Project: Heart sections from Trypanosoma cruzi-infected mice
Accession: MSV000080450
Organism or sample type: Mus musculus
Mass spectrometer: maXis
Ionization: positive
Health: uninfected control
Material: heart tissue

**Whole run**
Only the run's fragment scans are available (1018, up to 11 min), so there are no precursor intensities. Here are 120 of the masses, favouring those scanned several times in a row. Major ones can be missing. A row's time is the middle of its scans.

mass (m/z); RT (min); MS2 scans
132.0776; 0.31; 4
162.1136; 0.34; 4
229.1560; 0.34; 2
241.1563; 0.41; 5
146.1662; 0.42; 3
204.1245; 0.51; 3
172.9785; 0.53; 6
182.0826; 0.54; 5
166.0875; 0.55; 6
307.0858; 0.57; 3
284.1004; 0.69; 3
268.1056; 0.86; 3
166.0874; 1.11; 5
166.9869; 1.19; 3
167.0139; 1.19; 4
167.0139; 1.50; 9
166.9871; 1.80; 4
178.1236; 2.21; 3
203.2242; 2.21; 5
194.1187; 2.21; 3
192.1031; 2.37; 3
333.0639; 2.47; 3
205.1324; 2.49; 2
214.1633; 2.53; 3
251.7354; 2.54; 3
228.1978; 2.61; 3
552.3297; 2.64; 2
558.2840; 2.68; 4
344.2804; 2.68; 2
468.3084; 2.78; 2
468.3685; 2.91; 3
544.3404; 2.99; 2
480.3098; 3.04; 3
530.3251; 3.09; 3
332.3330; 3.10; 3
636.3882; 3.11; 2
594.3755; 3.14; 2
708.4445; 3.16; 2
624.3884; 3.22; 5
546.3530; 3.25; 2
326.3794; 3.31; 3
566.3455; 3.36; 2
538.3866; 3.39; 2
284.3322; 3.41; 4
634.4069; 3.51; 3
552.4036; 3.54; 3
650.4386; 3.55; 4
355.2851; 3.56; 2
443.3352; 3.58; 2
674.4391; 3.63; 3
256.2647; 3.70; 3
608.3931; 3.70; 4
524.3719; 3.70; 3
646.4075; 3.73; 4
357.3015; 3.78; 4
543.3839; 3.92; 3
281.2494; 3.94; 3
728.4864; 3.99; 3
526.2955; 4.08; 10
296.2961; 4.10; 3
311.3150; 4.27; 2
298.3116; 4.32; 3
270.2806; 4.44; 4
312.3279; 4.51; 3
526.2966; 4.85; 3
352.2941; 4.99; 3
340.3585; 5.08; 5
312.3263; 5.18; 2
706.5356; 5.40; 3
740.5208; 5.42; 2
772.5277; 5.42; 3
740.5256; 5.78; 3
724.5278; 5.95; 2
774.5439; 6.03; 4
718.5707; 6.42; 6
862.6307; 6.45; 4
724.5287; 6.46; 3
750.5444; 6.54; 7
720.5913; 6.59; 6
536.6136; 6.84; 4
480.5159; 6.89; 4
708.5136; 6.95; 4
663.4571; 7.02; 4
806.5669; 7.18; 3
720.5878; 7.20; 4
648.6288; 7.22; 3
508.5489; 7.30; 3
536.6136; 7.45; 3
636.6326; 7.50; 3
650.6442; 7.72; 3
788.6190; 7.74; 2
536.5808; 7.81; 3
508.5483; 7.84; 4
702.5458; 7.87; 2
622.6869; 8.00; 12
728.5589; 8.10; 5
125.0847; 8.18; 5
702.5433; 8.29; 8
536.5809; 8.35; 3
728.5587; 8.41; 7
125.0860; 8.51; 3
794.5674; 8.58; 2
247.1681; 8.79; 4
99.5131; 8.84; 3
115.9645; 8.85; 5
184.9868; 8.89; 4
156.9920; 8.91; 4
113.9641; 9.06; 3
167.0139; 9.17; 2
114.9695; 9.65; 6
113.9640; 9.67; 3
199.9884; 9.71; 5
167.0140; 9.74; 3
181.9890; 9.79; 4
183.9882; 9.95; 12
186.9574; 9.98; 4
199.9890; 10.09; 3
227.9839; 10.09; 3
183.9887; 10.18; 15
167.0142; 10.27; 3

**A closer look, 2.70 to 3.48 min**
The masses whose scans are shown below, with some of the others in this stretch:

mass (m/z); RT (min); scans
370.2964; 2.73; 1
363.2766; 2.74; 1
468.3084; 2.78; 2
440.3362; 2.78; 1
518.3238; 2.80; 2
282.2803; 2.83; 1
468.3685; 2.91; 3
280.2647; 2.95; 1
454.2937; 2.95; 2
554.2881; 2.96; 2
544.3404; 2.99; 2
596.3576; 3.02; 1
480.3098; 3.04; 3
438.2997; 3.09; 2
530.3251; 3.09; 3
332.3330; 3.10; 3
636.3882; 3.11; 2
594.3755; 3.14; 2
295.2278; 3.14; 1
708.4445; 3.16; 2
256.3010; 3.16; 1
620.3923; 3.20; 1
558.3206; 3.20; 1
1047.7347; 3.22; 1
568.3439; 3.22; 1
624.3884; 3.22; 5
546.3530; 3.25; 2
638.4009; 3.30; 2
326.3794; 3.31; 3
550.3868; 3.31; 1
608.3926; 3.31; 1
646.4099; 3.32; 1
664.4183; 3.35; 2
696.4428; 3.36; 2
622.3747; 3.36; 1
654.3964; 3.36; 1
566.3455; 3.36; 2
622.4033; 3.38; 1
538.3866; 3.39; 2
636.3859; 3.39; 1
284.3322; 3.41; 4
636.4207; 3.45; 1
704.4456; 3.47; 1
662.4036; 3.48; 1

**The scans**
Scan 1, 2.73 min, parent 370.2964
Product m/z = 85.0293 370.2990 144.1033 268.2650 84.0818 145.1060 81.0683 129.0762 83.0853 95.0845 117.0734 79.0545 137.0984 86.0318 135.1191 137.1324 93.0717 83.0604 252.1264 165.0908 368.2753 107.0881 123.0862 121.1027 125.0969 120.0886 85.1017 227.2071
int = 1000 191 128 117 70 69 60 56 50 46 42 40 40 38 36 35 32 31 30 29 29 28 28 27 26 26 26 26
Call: CAR 14:1, C21H39NO4, [M+H]+; acylcarnitine by its class-specific fragments.
Fragment ions: 79.0545: C6H7+ | 83.0853: C6H11+ | 84.0818: C5H10N+ | 85.0293: C4H5O2+ | 95.0845: C7H11+ | 144.1033: C7H14NO2+ | 268.2650: C17H34NO+ | 370.2990: precursor

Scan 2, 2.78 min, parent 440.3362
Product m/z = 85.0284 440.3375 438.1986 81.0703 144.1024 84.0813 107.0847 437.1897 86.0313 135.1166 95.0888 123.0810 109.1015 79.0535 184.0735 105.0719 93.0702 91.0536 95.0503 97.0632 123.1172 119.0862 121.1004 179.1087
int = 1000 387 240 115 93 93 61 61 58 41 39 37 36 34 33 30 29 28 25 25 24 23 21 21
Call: CAR 18:2;O, C25H45NO5, [M+H]+; acylcarnitine by its class-specific fragments.
Fragment ions: 81.0703: C6H9+ | 84.0813: C5H10N+ | 85.0284: C4H5O2+ | 107.0847: C8H11+ | 135.1166: C10H15+ | 144.1024: C7H14NO2+ | 440.3375: precursor

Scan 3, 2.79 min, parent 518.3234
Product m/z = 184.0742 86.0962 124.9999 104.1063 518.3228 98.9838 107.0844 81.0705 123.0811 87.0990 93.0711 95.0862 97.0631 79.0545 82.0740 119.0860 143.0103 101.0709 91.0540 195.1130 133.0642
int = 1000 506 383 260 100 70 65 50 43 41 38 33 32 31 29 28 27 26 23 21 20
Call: [M+H]+ of LPC 18:3, C26H48NO7P (rule-based lipid annotation).
Fragment ions: 81.0705: C6H9+ | 86.0962: C5H12N+ | 98.9838: H4O4P+ | 104.1063: C5H14NO+ | 107.0844: C8H11+ | 123.0811: C8H11O+ | 518.3228: precursor

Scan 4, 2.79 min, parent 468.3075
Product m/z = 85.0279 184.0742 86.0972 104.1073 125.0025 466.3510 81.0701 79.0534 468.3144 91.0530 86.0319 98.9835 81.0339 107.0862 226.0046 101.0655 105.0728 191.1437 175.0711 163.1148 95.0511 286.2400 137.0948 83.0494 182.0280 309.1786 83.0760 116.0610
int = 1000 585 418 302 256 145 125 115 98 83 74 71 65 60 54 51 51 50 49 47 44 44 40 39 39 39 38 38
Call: lysophosphatidylcholine; LPC 14:0; C22H46NO7P; [M+H]+. Branching and the place of the chain on the backbone are not determined.
Fragment ions: 79.0534: C6H7+ | 81.0339: C5H5O+ | 81.0701: C6H9+ | 85.0279: C4H5O2+ | 86.0972: C5H12N+ | 91.0530: C7H7+ | 98.9835: H4O4P+ | 104.1073: C5H14NO+ | 107.0862: C8H11+ | 191.1437: C13H19O+ | 286.2400: C16H32NO3+ | 468.3144: precursor

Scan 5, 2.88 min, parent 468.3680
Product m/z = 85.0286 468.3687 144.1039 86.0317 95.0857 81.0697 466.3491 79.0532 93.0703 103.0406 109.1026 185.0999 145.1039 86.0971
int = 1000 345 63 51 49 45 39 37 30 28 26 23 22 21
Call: Fragments are those of a acylcarnitine. Mass fits CAR 20:2;O, C27H49NO5, as [M+H]+.
Fragment ions: 81.0697: C6H9+ | 85.0286: C4H5O2+ | 95.0857: C7H11+ | 468.3687: precursor

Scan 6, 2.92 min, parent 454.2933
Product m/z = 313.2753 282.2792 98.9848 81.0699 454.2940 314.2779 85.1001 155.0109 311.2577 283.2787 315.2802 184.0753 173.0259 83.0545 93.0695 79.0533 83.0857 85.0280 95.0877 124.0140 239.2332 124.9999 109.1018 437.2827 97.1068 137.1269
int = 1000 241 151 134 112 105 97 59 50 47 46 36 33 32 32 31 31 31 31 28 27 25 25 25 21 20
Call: [M+H]+ of LPE 16:0, C21H44NO7P (rule-based lipid annotation).
Fragment ions: 81.0699: C6H9+ | 85.1001: C6H13+ | 98.9848: H4O4P+ | 155.0109: C3H8O5P+ | 282.2792: C18H36NO+ | 311.2577: C19H35O3+ | 313.2753: C19H37O3+ | 454.2940: precursor

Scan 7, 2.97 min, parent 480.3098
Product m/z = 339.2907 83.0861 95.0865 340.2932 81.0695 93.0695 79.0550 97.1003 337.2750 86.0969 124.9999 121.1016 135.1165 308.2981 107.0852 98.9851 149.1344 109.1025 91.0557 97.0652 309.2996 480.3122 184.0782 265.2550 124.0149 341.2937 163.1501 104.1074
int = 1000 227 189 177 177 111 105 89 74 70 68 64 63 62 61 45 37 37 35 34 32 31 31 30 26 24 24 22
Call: Level 3: LPE 18:1 | C23H46NO7P | [M+H]+. The chain is known only by its carbons and double bonds.
Fragment ions: 79.0550: C6H7+ | 81.0695: C6H9+ | 83.0861: C6H11+ | 93.0695: C7H9+ | 95.0865: C7H11+ | 97.1003: C7H13+ | 98.9851: H4O4P+ | 107.0852: C8H11+ | 121.1016: C9H13+ | 135.1165: C10H15+ | 308.2981: C20H38NO+ | 337.2750: C21H37O3+ | 339.2907: C21H39O3+ | 480.3122: precursor

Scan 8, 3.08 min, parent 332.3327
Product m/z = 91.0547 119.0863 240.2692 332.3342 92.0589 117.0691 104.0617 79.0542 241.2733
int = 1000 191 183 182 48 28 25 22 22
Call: Benzyl-dimethyl-tetradecylammonium, CCCCCCCCCCCCCC[N+](C)(C)Cc1ccccc1 or a close isomer (C23H42N, [M]+). Class: Benzene and substituted derivatives.
Fragment ions: 91.0547: C7H7+ | 119.0863: C9H11+ | 240.2692: C16H34N+ (C7H8 lost) | 332.3342: precursor

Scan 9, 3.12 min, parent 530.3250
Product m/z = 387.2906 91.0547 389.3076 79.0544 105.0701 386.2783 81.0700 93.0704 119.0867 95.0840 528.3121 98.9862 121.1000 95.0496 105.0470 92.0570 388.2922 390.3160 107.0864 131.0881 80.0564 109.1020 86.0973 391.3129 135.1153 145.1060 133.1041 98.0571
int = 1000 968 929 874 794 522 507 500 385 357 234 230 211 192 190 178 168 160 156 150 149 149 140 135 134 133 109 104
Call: Ion formula C27H49NO7P+; adduct and structure open. Class: Glycerophospholipids.
Fragment ions: 79.0544: C6H7+ | 81.0700: C6H9+ | 86.0973: C5H12N+ | 91.0547: C7H7+ | 93.0704: C7H9+ | 95.0496: C6H7O+ | 105.0701: C8H9+ | 107.0864: C8H11+ | 109.1020: C8H13+ | 119.0867: C9H11+ | 387.2906: C25H39O3+ | 389.3076: C25H41O3+ | 390.3160: C21H45NO3P+

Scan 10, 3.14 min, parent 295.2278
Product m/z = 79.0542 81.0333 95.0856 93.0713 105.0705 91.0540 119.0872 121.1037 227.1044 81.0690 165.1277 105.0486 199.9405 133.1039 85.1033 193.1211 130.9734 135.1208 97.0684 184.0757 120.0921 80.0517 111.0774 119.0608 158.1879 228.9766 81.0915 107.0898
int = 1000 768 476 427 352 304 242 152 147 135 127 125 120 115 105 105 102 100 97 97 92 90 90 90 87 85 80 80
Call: Ion formula C18H31O3+; adduct and structure open.
Fragment ions: 79.0542: C6H7+ | 81.0333: C5H5O+ | 81.0690: C6H9+ | 91.0540: C7H7+ | 93.0713: C7H9+ | 95.0856: C7H11+ | 105.0705: C8H9+ | 119.0872: C9H11+ | 165.1277: C11H17O+ | 193.1211: C12H17O2+

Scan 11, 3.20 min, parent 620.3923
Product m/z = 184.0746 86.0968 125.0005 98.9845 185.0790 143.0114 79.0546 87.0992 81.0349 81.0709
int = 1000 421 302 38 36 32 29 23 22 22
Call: Ion formula C31H59NO9P+; adduct and structure open. Class: Glycerophospholipids.
Fragment ions: 86.0968: C5H12N+

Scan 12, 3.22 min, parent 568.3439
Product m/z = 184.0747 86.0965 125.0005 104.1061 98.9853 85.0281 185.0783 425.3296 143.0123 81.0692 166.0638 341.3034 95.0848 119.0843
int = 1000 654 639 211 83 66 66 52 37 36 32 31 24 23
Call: [M+H]+ of C30H50NO7P. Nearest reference: LPC 22:6; the fit is partial. Compound class: lysophosphatidylcholine.
Fragment ions: 86.0965: C5H12N+ | 98.9853: H4O4P+ | 104.1061: C5H14NO+

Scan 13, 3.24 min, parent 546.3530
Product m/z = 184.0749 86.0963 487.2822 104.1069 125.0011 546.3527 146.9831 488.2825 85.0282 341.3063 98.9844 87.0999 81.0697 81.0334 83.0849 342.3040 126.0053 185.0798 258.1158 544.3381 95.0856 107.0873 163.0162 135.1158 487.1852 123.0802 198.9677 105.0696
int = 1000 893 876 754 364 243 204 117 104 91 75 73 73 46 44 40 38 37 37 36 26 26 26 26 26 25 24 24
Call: Ion formula C26H54NNaO7P+; adduct and structure open. Class: Glycerophospholipids.
Fragment ions: 81.0334: C5H5O+ | 81.0697: C6H9+ | 83.0849: C6H11+ | 85.0282: C4H5O2+ | 86.0963: C5H12N+ | 104.1069: C5H14NO+ | 341.3063: C21H41O3+ | 487.2822: C23H45NaO7P+ (C3H9N lost) | 546.3527: precursor

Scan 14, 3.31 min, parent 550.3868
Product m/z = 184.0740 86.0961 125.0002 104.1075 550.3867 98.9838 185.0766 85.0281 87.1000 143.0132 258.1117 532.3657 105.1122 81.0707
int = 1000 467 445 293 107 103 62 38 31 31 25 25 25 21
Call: Lipid: LPC 20:1 (C28H56NO7P, [M+H]+). The chain is known only by its carbons and double bonds.
Fragment ions: 86.0961: C5H12N+ | 98.9838: H4O4P+ | 104.1075: C5H14NO+ | 550.3867: precursor

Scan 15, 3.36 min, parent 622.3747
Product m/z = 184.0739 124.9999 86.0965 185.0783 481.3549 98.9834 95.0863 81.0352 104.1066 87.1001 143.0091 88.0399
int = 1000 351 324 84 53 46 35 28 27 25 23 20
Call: Ion formula C30H57NO10P+; adduct and structure open. Class: Glycerophospholipids.
Fragment ions: 86.0965: C5H12N+ | 98.9834: H4O4P+ | 481.3549: C28H49O6+

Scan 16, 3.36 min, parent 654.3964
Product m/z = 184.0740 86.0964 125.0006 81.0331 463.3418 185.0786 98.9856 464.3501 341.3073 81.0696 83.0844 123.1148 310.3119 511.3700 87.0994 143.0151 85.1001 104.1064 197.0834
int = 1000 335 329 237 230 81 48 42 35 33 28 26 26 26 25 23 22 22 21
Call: Ion formula C31H61NO11P+; adduct and structure open. This ion alone may not settle the call.
Fragment ions: 81.0331: C5H5O+ | 86.0964: C5H12N+ | 98.9856: H4O4P+ | 463.3418: C28H47O5+ | 464.3501: C24H51NO5P+

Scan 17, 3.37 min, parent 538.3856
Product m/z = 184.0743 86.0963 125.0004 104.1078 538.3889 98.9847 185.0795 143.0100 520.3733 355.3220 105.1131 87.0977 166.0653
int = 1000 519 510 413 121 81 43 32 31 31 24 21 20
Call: lysophosphatidylcholine; LPC 19:0; C27H56NO7P; [M+H]+.
Fragment ions: 86.0963: C5H12N+ | 98.9847: H4O4P+ | 104.1078: C5H14NO+ | 538.3889: precursor

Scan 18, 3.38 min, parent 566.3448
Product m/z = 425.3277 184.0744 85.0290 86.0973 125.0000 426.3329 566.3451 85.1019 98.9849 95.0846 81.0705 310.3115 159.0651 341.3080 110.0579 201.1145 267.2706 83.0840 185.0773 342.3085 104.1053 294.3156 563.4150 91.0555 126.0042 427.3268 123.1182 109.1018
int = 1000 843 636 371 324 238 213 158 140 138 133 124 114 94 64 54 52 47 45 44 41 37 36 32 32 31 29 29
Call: Ion formula C27H53NO9P+; adduct and structure open. Class: Glycerophospholipids.
Fragment ions: 81.0705: C6H9+ | 85.0290: C4H5O2+ | 85.1019: C6H13+ | 86.0973: C5H12N+ | 95.0846: C7H11+ | 98.9849: H4O4P+ | 159.0651: C7H11O4+ | 267.2706: C18H35O+ | 310.3115: C20H40NO+ | 425.3277: C25H45O5+ | 566.3451: precursor

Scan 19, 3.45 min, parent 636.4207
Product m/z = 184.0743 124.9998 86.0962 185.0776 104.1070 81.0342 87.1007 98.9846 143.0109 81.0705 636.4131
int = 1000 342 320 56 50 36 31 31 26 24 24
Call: Ion formula C32H63NO9P+; adduct and structure open. Class: Glycerophospholipids.
Fragment ions: 86.0962: C5H12N+ | 104.1070: C5H14NO+

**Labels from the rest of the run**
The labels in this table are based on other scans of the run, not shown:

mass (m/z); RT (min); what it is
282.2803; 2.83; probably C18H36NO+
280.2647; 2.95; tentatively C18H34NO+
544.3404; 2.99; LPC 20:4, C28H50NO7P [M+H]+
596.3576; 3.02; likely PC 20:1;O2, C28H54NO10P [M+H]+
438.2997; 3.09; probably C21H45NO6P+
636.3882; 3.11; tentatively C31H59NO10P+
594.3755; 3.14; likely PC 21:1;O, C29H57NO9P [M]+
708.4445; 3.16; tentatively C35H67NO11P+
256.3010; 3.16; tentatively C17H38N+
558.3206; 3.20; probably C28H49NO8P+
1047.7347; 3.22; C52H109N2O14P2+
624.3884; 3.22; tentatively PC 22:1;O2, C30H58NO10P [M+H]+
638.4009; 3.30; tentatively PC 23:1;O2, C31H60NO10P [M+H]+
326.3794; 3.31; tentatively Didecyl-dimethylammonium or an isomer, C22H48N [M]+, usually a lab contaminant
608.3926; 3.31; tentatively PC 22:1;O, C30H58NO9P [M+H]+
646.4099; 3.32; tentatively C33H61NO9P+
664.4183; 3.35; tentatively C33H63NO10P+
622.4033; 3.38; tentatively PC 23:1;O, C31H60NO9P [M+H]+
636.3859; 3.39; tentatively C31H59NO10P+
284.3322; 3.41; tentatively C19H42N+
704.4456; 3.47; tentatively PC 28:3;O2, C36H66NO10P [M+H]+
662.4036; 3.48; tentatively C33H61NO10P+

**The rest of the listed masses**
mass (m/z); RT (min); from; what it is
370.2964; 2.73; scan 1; CAR 14:1, C21H39NO4 [M+H]+
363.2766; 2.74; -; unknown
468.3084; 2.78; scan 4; LPC 14:0, C22H46NO7P [M+H]+
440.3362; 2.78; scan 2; CAR 18:2;O, C25H45NO5 [M+H]+
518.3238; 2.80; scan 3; LPC 18:3, C26H48NO7P [M+H]+
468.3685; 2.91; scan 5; CAR 20:2;O, C27H49NO5 [M+H]+
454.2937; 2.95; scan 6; LPE 16:0, C21H44NO7P [M+H]+
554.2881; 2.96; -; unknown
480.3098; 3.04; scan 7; LPE 18:1, C23H46NO7P [M+H]+
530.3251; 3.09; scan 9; C27H49NO7P+
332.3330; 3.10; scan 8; Benzyl-dimethyl-tetradecylammonium or an isomer, C23H42N [M]+, usually a lab contaminant
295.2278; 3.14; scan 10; C18H31O3+
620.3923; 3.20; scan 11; C31H59NO9P+
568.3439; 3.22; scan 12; tentatively LPC 22:6 or an isomer, C30H50NO7P [M+H]+
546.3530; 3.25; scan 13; C26H54NNaO7P+
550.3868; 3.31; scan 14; LPC 20:1, C28H56NO7P [M+H]+
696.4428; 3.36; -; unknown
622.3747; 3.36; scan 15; C30H57NO10P+
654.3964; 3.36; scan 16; probably C31H61NO11P+
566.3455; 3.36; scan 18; C27H53NO9P+
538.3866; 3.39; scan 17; LPC 19:0, C27H56NO7P [M+H]+
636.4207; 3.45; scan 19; C32H63NO9P+